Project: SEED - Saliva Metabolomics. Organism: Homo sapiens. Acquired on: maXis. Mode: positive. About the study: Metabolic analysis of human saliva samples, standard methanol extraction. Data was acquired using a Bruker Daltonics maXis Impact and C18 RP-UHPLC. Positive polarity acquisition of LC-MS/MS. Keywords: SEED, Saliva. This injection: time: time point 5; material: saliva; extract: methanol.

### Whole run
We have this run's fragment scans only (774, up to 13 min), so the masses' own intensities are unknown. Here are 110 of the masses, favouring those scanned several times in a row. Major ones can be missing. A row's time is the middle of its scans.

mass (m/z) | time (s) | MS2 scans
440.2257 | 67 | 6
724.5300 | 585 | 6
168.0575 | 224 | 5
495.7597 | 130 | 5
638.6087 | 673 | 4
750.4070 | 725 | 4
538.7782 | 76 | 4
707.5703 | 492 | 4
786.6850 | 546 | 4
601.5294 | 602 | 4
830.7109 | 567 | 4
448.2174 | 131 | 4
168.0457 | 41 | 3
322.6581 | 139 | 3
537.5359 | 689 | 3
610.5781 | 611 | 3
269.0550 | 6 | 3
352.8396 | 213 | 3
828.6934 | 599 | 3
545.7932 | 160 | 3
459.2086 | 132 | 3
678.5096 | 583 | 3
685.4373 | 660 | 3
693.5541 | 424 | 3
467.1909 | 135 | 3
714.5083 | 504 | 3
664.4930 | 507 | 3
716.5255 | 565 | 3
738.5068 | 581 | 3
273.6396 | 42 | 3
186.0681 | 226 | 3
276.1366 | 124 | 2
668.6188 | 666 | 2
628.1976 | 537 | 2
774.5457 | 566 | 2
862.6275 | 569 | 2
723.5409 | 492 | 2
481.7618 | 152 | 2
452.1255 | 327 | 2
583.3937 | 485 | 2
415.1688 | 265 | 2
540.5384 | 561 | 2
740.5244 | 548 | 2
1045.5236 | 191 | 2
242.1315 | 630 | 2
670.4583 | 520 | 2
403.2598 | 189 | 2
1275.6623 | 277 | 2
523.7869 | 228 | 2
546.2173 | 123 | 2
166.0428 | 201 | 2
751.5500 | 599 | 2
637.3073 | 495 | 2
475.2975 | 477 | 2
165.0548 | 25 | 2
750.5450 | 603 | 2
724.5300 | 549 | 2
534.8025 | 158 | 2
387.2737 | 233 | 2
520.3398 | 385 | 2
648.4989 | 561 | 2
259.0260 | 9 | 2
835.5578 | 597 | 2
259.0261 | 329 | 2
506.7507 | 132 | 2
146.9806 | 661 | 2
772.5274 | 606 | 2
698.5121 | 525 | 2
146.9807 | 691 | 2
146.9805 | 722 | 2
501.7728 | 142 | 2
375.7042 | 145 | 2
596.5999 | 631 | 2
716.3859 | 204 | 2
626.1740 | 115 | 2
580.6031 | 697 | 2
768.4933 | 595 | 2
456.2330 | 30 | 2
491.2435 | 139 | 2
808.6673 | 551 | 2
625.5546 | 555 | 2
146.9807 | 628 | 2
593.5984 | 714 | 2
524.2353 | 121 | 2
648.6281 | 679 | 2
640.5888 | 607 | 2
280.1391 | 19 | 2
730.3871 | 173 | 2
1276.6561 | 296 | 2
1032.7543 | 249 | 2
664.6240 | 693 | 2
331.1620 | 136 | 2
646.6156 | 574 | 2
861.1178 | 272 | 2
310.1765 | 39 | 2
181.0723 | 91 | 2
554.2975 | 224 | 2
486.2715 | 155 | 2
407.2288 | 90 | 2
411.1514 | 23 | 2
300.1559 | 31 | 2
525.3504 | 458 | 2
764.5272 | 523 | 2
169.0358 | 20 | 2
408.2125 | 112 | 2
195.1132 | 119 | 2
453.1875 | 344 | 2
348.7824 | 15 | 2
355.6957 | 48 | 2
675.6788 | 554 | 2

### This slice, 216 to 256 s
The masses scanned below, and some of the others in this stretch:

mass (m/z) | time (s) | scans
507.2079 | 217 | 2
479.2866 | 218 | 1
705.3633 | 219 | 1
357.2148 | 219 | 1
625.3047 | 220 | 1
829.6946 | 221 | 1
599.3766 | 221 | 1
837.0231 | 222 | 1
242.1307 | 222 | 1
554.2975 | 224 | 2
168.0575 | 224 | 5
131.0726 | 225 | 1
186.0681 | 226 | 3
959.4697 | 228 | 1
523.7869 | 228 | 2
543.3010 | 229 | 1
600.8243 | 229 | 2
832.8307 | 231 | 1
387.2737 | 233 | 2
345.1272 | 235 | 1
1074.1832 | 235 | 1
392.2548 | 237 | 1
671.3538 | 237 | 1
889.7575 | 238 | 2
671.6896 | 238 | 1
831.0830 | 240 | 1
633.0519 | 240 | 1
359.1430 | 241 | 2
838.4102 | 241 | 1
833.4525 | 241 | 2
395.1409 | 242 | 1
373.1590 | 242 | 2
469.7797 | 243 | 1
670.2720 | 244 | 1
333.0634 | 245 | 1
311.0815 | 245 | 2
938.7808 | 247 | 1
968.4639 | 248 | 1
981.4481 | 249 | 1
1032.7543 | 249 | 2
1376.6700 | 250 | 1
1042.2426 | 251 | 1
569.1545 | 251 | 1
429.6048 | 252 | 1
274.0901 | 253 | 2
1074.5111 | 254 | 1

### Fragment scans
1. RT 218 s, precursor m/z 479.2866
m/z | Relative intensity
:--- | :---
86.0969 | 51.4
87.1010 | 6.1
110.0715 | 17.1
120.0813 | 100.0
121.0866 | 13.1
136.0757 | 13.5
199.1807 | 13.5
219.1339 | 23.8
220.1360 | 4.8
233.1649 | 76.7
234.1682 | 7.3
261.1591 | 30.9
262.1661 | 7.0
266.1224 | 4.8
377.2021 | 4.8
Likely formula C24H38N4O6 ([M+H]+, ion C24H39N4O6+).
Assigned peaks:
- 262.1661 C12H24NO5+
- 261.1591 C15H21N2O2+
- 233.1649 C14H21N2O+
- 219.1339 C9H19N2O4+
- 199.1807 C11H23N2O+
- 136.0757 C8H10NO+
- 120.0813 C8H10N+
- 110.0715 C5H8N3+
- 86.0969 C5H12N+

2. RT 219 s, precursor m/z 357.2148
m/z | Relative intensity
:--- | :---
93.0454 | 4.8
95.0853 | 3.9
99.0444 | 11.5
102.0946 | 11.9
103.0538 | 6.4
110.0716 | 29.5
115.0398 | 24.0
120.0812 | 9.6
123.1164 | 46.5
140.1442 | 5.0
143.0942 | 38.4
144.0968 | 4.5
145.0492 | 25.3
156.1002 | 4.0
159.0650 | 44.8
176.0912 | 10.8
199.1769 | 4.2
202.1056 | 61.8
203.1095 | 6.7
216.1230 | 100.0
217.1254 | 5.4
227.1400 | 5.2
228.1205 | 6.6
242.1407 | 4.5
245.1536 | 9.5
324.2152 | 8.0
Likely magnesium adduct ion: MgC17H34N2O2Cl+.

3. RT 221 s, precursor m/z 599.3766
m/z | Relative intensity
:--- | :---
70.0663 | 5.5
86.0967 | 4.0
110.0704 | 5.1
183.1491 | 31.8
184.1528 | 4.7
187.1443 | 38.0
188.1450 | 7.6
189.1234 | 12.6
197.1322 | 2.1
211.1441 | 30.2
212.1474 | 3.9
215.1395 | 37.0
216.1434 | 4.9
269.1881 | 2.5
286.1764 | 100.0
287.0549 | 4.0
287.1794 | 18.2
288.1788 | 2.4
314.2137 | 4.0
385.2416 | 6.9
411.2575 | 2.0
Likely formula C28H50N6O8 ([M+H]+, ion C28H51N6O8+). Class: Polypeptides.
Assigned peaks:
- 385.2416 C13H33N6O7+
- 286.1764 C13H24N3O4+
- 215.1395 C10H19N2O3+
- 211.1441 C11H19N2O2+
- 189.1234 C8H17N2O3+
- 187.1443 C9H19N2O2+
- 183.1491 C10H19N2O+
- 86.0967 C5H12N+
- 70.0663 C4H8N+

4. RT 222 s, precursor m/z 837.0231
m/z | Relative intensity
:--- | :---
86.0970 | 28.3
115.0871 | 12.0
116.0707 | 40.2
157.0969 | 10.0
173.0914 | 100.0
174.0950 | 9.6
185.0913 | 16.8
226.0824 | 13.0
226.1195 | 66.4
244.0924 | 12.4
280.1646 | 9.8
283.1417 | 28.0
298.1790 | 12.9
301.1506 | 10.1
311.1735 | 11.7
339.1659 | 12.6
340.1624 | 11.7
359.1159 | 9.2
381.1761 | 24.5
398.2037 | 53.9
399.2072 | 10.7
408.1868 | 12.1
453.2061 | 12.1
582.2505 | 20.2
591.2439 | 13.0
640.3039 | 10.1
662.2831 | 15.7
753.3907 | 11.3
By mass alone: 116.0707 C5H10NO2+, 115.0871 C5H11N2O+, 86.0970 C5H12N+.

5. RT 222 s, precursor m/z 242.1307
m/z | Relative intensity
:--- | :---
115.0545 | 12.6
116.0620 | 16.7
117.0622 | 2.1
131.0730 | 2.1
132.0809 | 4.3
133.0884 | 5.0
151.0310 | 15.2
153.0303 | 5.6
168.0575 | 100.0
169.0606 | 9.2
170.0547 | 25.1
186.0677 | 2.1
threo-Dihydrobupropion, CC(NC(C)(C)C)C(O)c1cccc(Cl)c1 or a close isomer (C13H20ClNO, [M+H]+).
Assigned peaks:
- 168.0575 C9H11ClN+ loss of C4H10O
- 132.0809 C9H10N+
- 116.0620 C9H8+•
- 115.0545 C9H7+
Candidates for C13H20ClNO [M+H]+, with the chance of each:
- threo-Dihydrobupropion, CC(NC(C)(C)C)C(O)c1cccc(Cl)c1 0.46
- something else 0.54

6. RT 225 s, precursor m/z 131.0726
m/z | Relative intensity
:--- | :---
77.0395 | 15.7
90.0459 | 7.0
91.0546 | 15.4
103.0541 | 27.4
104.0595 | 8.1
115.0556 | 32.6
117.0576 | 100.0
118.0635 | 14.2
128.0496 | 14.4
By mass alone: 115.0556 C9H7+, 103.0541 C8H7+, 91.0546 C7H7+, 77.0395 C6H5+.

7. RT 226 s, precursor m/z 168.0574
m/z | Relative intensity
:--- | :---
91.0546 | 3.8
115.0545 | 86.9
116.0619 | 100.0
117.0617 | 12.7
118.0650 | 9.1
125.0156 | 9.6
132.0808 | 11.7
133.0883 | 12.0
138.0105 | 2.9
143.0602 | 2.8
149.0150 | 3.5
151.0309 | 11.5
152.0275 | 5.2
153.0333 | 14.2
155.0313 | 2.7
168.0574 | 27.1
The ion is C9H11ClN+. Class: Benzene and substituted derivatives. May be an in-source fragment.
Assigned peaks:
- 168.0574 C9H11ClN+ precursor
- 152.0275 C8H7ClN+ loss of CH4
- 151.0309 C9H8Cl+ loss of NH3
- 132.0808 C9H10N+ loss of HCl
- 125.0156 C7H6Cl+ loss of C2H5N
- 116.0619 C9H8+•

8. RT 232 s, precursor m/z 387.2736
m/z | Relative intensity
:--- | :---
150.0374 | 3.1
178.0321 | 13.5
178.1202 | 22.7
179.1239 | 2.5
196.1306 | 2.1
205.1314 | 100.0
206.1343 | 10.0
The ion is C20H36N4NaO2+.
Assigned peaks:
- 205.1314 C10H18N2NaO+
- 178.1202 C9H17NNaO+

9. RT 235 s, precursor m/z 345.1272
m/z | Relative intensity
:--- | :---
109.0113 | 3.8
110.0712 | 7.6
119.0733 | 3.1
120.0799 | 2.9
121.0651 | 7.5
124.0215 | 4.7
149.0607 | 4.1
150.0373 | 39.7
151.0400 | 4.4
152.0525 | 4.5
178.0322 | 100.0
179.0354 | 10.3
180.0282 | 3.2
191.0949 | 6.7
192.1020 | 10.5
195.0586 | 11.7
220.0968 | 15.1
Likely formula C18H20N2O3S ([M+H]+, ion C18H21N2O3S+).
Assigned peaks:
- 220.0968 C12H14NO3+
- 195.0586 C9H11N2OS+
- 192.1020 C11H14NO2+
- 178.0322 C9H8NOS+
- 152.0525 C8H10NS+
- 150.0373 C8H8NS+
- 149.0607 C9H9O2+
- 124.0215 C6H6NS+
- 121.0651 C8H9O+
Candidates for C18H20N2O3S [M+H]+, with the chance of each:
- COc1ccc(C2Sc3ccccc3N(CCN)C(=O)C2O)cc1 (in silico) 0.22
- something else 0.78

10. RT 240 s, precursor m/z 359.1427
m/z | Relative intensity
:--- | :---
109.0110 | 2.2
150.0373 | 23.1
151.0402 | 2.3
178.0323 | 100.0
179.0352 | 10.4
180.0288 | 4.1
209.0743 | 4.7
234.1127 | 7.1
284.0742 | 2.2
[M+H]+ of C19H22N2O3S; a weak lead is CNCCN1C(=O)C(O)C(c2ccc(OC)cc2)Sc2ccccc21 or something close to it.
Assigned peaks:
- 234.1127 C13H16NO3+
- 209.0743 C10H13N2OS+
- 178.0323 C9H8NOS+
- 150.0373 C8H8NS+
Candidates for C19H22N2O3S [M+H]+, with the chance of each:
- CNCCN1C(=O)C(O)C(c2ccc(OC)cc2)Sc2ccccc21 0.31
- Deacetyl-O-demethyldiltiazem, CN(C)CCN1C(=O)C(O)C(c2ccc(O)cc2)Sc2ccccc21 0.24
- something else 0.45

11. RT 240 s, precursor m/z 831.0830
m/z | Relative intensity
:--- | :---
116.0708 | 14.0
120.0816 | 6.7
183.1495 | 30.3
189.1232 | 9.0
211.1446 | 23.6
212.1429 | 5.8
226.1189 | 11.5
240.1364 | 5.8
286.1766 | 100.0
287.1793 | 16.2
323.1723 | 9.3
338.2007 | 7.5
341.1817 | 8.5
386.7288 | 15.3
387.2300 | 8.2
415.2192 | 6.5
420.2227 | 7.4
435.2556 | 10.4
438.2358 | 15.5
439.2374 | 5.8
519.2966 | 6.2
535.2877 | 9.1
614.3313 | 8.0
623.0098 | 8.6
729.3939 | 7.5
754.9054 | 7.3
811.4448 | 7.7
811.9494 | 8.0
By mass alone: 120.0816 C8H10N+, 116.0708 C5H10NO2+.

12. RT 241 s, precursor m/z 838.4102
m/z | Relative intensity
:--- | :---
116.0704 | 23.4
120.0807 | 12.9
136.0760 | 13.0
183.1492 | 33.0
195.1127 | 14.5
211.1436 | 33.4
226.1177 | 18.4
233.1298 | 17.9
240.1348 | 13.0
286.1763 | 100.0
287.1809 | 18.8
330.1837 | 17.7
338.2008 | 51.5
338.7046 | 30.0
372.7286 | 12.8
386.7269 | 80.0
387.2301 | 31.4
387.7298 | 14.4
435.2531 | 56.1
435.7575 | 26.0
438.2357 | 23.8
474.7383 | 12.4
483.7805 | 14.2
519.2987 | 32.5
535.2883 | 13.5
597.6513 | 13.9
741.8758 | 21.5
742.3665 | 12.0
By mass alone: 120.0807 C8H10N+, 116.0704 C5H10NO2+.

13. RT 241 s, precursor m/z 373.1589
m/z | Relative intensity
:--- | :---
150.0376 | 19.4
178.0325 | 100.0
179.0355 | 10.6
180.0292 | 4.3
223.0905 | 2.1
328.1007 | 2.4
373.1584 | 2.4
Neutral formula C20H24N2O3S ([M+H]+); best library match Desacetyldiltiazem, SMILES COc1ccc(C2Sc3ccccc3N(CCN(C)C)C(=O)C2O)cc1.
Assigned peaks:
- 373.1584 C20H25N2O3S+ precursor
- 328.1007 C18H18NO3S+ loss of C2H7N
- 223.0905 C11H15N2OS+
- 178.0325 C9H8NOS+
- 150.0376 C8H8NS+

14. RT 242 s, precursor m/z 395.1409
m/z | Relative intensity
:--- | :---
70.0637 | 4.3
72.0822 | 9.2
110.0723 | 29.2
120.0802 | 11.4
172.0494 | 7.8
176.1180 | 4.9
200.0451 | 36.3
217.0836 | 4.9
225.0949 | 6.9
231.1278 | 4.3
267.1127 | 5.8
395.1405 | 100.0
Appears at about the same time as scan 13, and together they fit one molecule, C20H24N2O3S, as [M+H]+ there and [M+Na]+ here. Tentatively Desacetyldiltiazem, COc1ccc(C2Sc3ccccc3N(CCN(C)C)C(=O)C2O)cc1 (C20H24N2O3S, [M+Na]+).
Assigned peaks:
- 395.1405 C20H24N2NaO3S+ precursor
- 231.1278 C14H17NO2+•
- 225.0949 C12H17O2S+
- 217.0836 C11H14NaO3+
- 200.0451 C10H9NaO3+•
- 172.0494 C9H9NaO2+•
- 120.0802 C8H10N+
- 72.0822 C4H10N+
Candidates for C20H24N2O3S [M+Na]+, with the chance of each:
- Desacetyldiltiazem, COc1ccc(C2Sc3ccccc3N(CCN(C)C)C(=O)C2O)cc1 0.66
- something else 0.34

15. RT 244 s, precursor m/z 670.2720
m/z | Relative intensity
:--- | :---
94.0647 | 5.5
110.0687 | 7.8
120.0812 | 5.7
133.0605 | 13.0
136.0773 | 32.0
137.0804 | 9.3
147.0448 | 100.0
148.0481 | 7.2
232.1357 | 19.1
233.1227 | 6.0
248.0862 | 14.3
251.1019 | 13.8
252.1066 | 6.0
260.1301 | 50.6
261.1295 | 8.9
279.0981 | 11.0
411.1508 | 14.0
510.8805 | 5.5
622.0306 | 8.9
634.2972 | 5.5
By mass alone: 136.0773 C8H10NO+, 120.0812 C8H10N+.

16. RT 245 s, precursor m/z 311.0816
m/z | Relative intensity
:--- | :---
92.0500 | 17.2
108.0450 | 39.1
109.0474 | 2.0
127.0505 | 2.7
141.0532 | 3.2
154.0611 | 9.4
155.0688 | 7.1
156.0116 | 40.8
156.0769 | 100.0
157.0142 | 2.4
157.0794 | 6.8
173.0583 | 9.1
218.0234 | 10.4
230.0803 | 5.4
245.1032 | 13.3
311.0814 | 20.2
[M+H]+ of C12H14N4O4S, probably Sulfadimethoxine, COc1cc(NS(=O)(=O)c2ccc(N)cc2)nc(OC)n1. Class: Benzene and substituted derivatives.
Assigned peaks:
- 311.0814 C12H15N4O4S+ precursor
- 245.1032 C12H13N4O2+ loss of H2O2S
- 218.0234 C6H8N3O4S+ (piece *S(=O)(=O)Nc1cc(OC)nc(OC)n1)
- 156.0769 C6H10N3O2+ (piece *Nc1cc(OC)nc(OC)n1)
- 156.0116 C6H6NO2S+ (piece *S(=O)(=O)c1ccc(N)cc1)
- 154.0611 C6H8N3O2+ (piece *Nc1cc(OC)nc(OC)n1)
- 108.0450 C6H6NO+
- 92.0500 C6H6N+ (piece *c1ccc(N)cc1)
Candidates for C12H14N4O4S [M+H]+, with the chance of each:
- Sulfadimethoxine, COc1cc(NS(=O)(=O)c2ccc(N)cc2)nc(OC)n1 0.79
- sulphamoprine, COc1cc(OC)nc(NS(=O)(=O)c2ccc(N)cc2)n1 0.09
- Sulfadoxine, COc1ncnc(NS(=O)(=O)c2ccc(N)cc2)c1OC 0.05
- something else 0.07

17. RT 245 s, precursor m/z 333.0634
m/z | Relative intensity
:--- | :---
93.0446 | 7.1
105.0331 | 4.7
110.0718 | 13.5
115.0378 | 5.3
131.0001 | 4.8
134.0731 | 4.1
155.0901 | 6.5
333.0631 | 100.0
Elutes with scan 16, and the two masses fit one molecule, C12H14N4O4S, as [M+H]+ there and [M+Na]+ here. [M+Na]+ of C12H14N4O4S, probably Sulfadimethoxine, COc1cc(NS(=O)(=O)c2ccc(N)cc2)nc(OC)n1. This ion alone may not settle the call.
Assigned peaks:
- 333.0631 C12H14N4NaO4S+ precursor
- 134.0731 C9H10O+•
- 110.0718 C5H8N3+
- 105.0331 C7H5O+
- 93.0446 C5H5N2+

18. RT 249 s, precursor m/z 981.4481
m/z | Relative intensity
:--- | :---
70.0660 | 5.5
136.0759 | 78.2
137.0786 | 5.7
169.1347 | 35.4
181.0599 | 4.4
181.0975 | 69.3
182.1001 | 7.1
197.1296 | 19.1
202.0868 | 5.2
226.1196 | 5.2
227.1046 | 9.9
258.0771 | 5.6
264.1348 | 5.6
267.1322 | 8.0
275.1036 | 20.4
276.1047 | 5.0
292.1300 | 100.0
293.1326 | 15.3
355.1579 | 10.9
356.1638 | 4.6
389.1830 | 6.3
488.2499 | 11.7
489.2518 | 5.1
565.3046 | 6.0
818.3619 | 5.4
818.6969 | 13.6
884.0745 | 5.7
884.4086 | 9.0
By mass alone: 169.1347 C9H17N2O+, 70.0660 C4H8N+.

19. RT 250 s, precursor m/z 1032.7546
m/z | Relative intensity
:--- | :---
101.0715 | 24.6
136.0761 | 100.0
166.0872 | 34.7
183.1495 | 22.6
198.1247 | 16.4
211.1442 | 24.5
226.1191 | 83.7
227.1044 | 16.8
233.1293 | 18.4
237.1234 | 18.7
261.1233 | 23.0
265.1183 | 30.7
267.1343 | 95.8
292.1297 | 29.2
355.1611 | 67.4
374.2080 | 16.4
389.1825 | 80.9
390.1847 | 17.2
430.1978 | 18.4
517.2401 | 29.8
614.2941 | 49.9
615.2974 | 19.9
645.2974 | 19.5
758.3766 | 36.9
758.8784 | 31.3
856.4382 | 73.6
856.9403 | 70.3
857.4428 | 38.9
By mass alone: 101.0715 C4H9N2O+.

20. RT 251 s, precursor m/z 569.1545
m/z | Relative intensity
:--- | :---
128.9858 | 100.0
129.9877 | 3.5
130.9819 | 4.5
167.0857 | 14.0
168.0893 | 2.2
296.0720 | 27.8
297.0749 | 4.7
Tentatively Modafinil, NC(=O)C[S+]([O-])C(c1ccccc1)c1ccccc1 (C15H15NO2S, [2M+Na]+). This ion alone may not settle the call.

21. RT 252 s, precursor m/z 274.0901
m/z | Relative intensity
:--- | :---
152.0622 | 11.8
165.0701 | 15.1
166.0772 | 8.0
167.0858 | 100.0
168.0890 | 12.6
Appears at about the same time as scan 20, and the two masses fit one molecule, C15H15NO2S, as [2M+Na]+ there and [M+H]+ here. So this ion is probably C15H16NO2S+.
Assigned peaks:
- 167.0858 C13H11+
- 165.0701 C13H9+
- 152.0622 C12H8+•

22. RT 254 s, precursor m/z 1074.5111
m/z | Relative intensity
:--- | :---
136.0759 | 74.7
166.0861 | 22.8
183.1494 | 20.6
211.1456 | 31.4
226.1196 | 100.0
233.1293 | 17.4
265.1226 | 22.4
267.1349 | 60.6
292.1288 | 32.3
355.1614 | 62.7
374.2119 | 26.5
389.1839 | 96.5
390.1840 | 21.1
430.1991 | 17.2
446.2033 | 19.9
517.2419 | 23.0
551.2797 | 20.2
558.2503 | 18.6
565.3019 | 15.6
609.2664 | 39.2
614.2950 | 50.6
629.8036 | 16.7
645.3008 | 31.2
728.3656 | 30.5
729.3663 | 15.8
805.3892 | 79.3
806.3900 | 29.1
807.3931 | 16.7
Not annotated.

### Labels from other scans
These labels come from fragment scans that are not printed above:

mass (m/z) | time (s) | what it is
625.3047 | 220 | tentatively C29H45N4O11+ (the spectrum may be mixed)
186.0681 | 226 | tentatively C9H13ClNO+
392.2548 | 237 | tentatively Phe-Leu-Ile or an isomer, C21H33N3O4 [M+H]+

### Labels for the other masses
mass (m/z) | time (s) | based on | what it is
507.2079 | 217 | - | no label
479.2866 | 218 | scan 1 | probably C24H38N4O6 [M+H]+
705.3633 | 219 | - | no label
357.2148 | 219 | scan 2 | probably a magnesium adduct ion
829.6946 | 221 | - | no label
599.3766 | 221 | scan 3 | probably C28H50N6O8 [M+H]+
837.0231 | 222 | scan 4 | no label
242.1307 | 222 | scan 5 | threo-Dihydrobupropion or an isomer, C13H20ClNO [M+H]+
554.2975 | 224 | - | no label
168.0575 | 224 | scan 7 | C9H11ClN+
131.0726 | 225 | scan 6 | no label
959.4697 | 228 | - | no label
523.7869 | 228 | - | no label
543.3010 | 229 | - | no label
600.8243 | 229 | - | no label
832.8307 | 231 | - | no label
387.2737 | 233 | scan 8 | C20H36N4NaO2+
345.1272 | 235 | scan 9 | probably C18H20N2O3S [M+H]+
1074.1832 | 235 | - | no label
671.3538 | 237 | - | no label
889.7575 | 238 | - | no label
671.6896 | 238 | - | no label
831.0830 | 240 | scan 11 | no label
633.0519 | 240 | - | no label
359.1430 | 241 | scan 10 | tentatively CNCCN1C(=O)C(O)C(c2ccc(OC)cc2)Sc2ccccc21 or an isomer, C19H22N2O3S [M+H]+
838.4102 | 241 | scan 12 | no label
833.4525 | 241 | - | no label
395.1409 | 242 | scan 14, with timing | probably [M+Na]+ of the molecule that gives 373.1590 (putatively Desacetyldiltiazem)
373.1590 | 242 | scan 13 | putatively Desacetyldiltiazem, C20H24N2O3S [M+H]+
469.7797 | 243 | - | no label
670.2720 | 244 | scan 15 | no label
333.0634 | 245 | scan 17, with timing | probably [M+Na]+ of the molecule that gives 311.0815 (likely Sulfadimethoxine), often an added standard
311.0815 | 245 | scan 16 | likely Sulfadimethoxine, C12H14N4O4S [M+H]+, often an added standard
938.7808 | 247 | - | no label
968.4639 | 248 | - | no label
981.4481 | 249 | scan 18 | no label
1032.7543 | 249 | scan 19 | no label
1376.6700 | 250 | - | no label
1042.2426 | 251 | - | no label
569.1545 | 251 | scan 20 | tentatively Modafinil, C15H15NO2S [2M+Na]+
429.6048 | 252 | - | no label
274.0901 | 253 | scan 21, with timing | probably [M+H]+ of the molecule that gives 569.1545 (tentatively Modafinil)
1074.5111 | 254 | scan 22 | no label

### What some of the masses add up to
- At 242 s, 2 masses probably come from one molecule, putatively Desacetyldiltiazem (C20H24N2O3S): 373.1590 [M+H]+ and 395.1409 [M+Na]+.
- At 245 s, 2 masses probably come from one molecule, likely Sulfadimethoxine (C12H14N4O4S), often an added standard: 311.0815 [M+H]+ and 333.0634 [M+Na]+.
- At 251 s, 2 masses probably come from one molecule, tentatively Modafinil (C15H15NO2S): 569.1545 [2M+Na]+ and 274.0901 [M+H]+.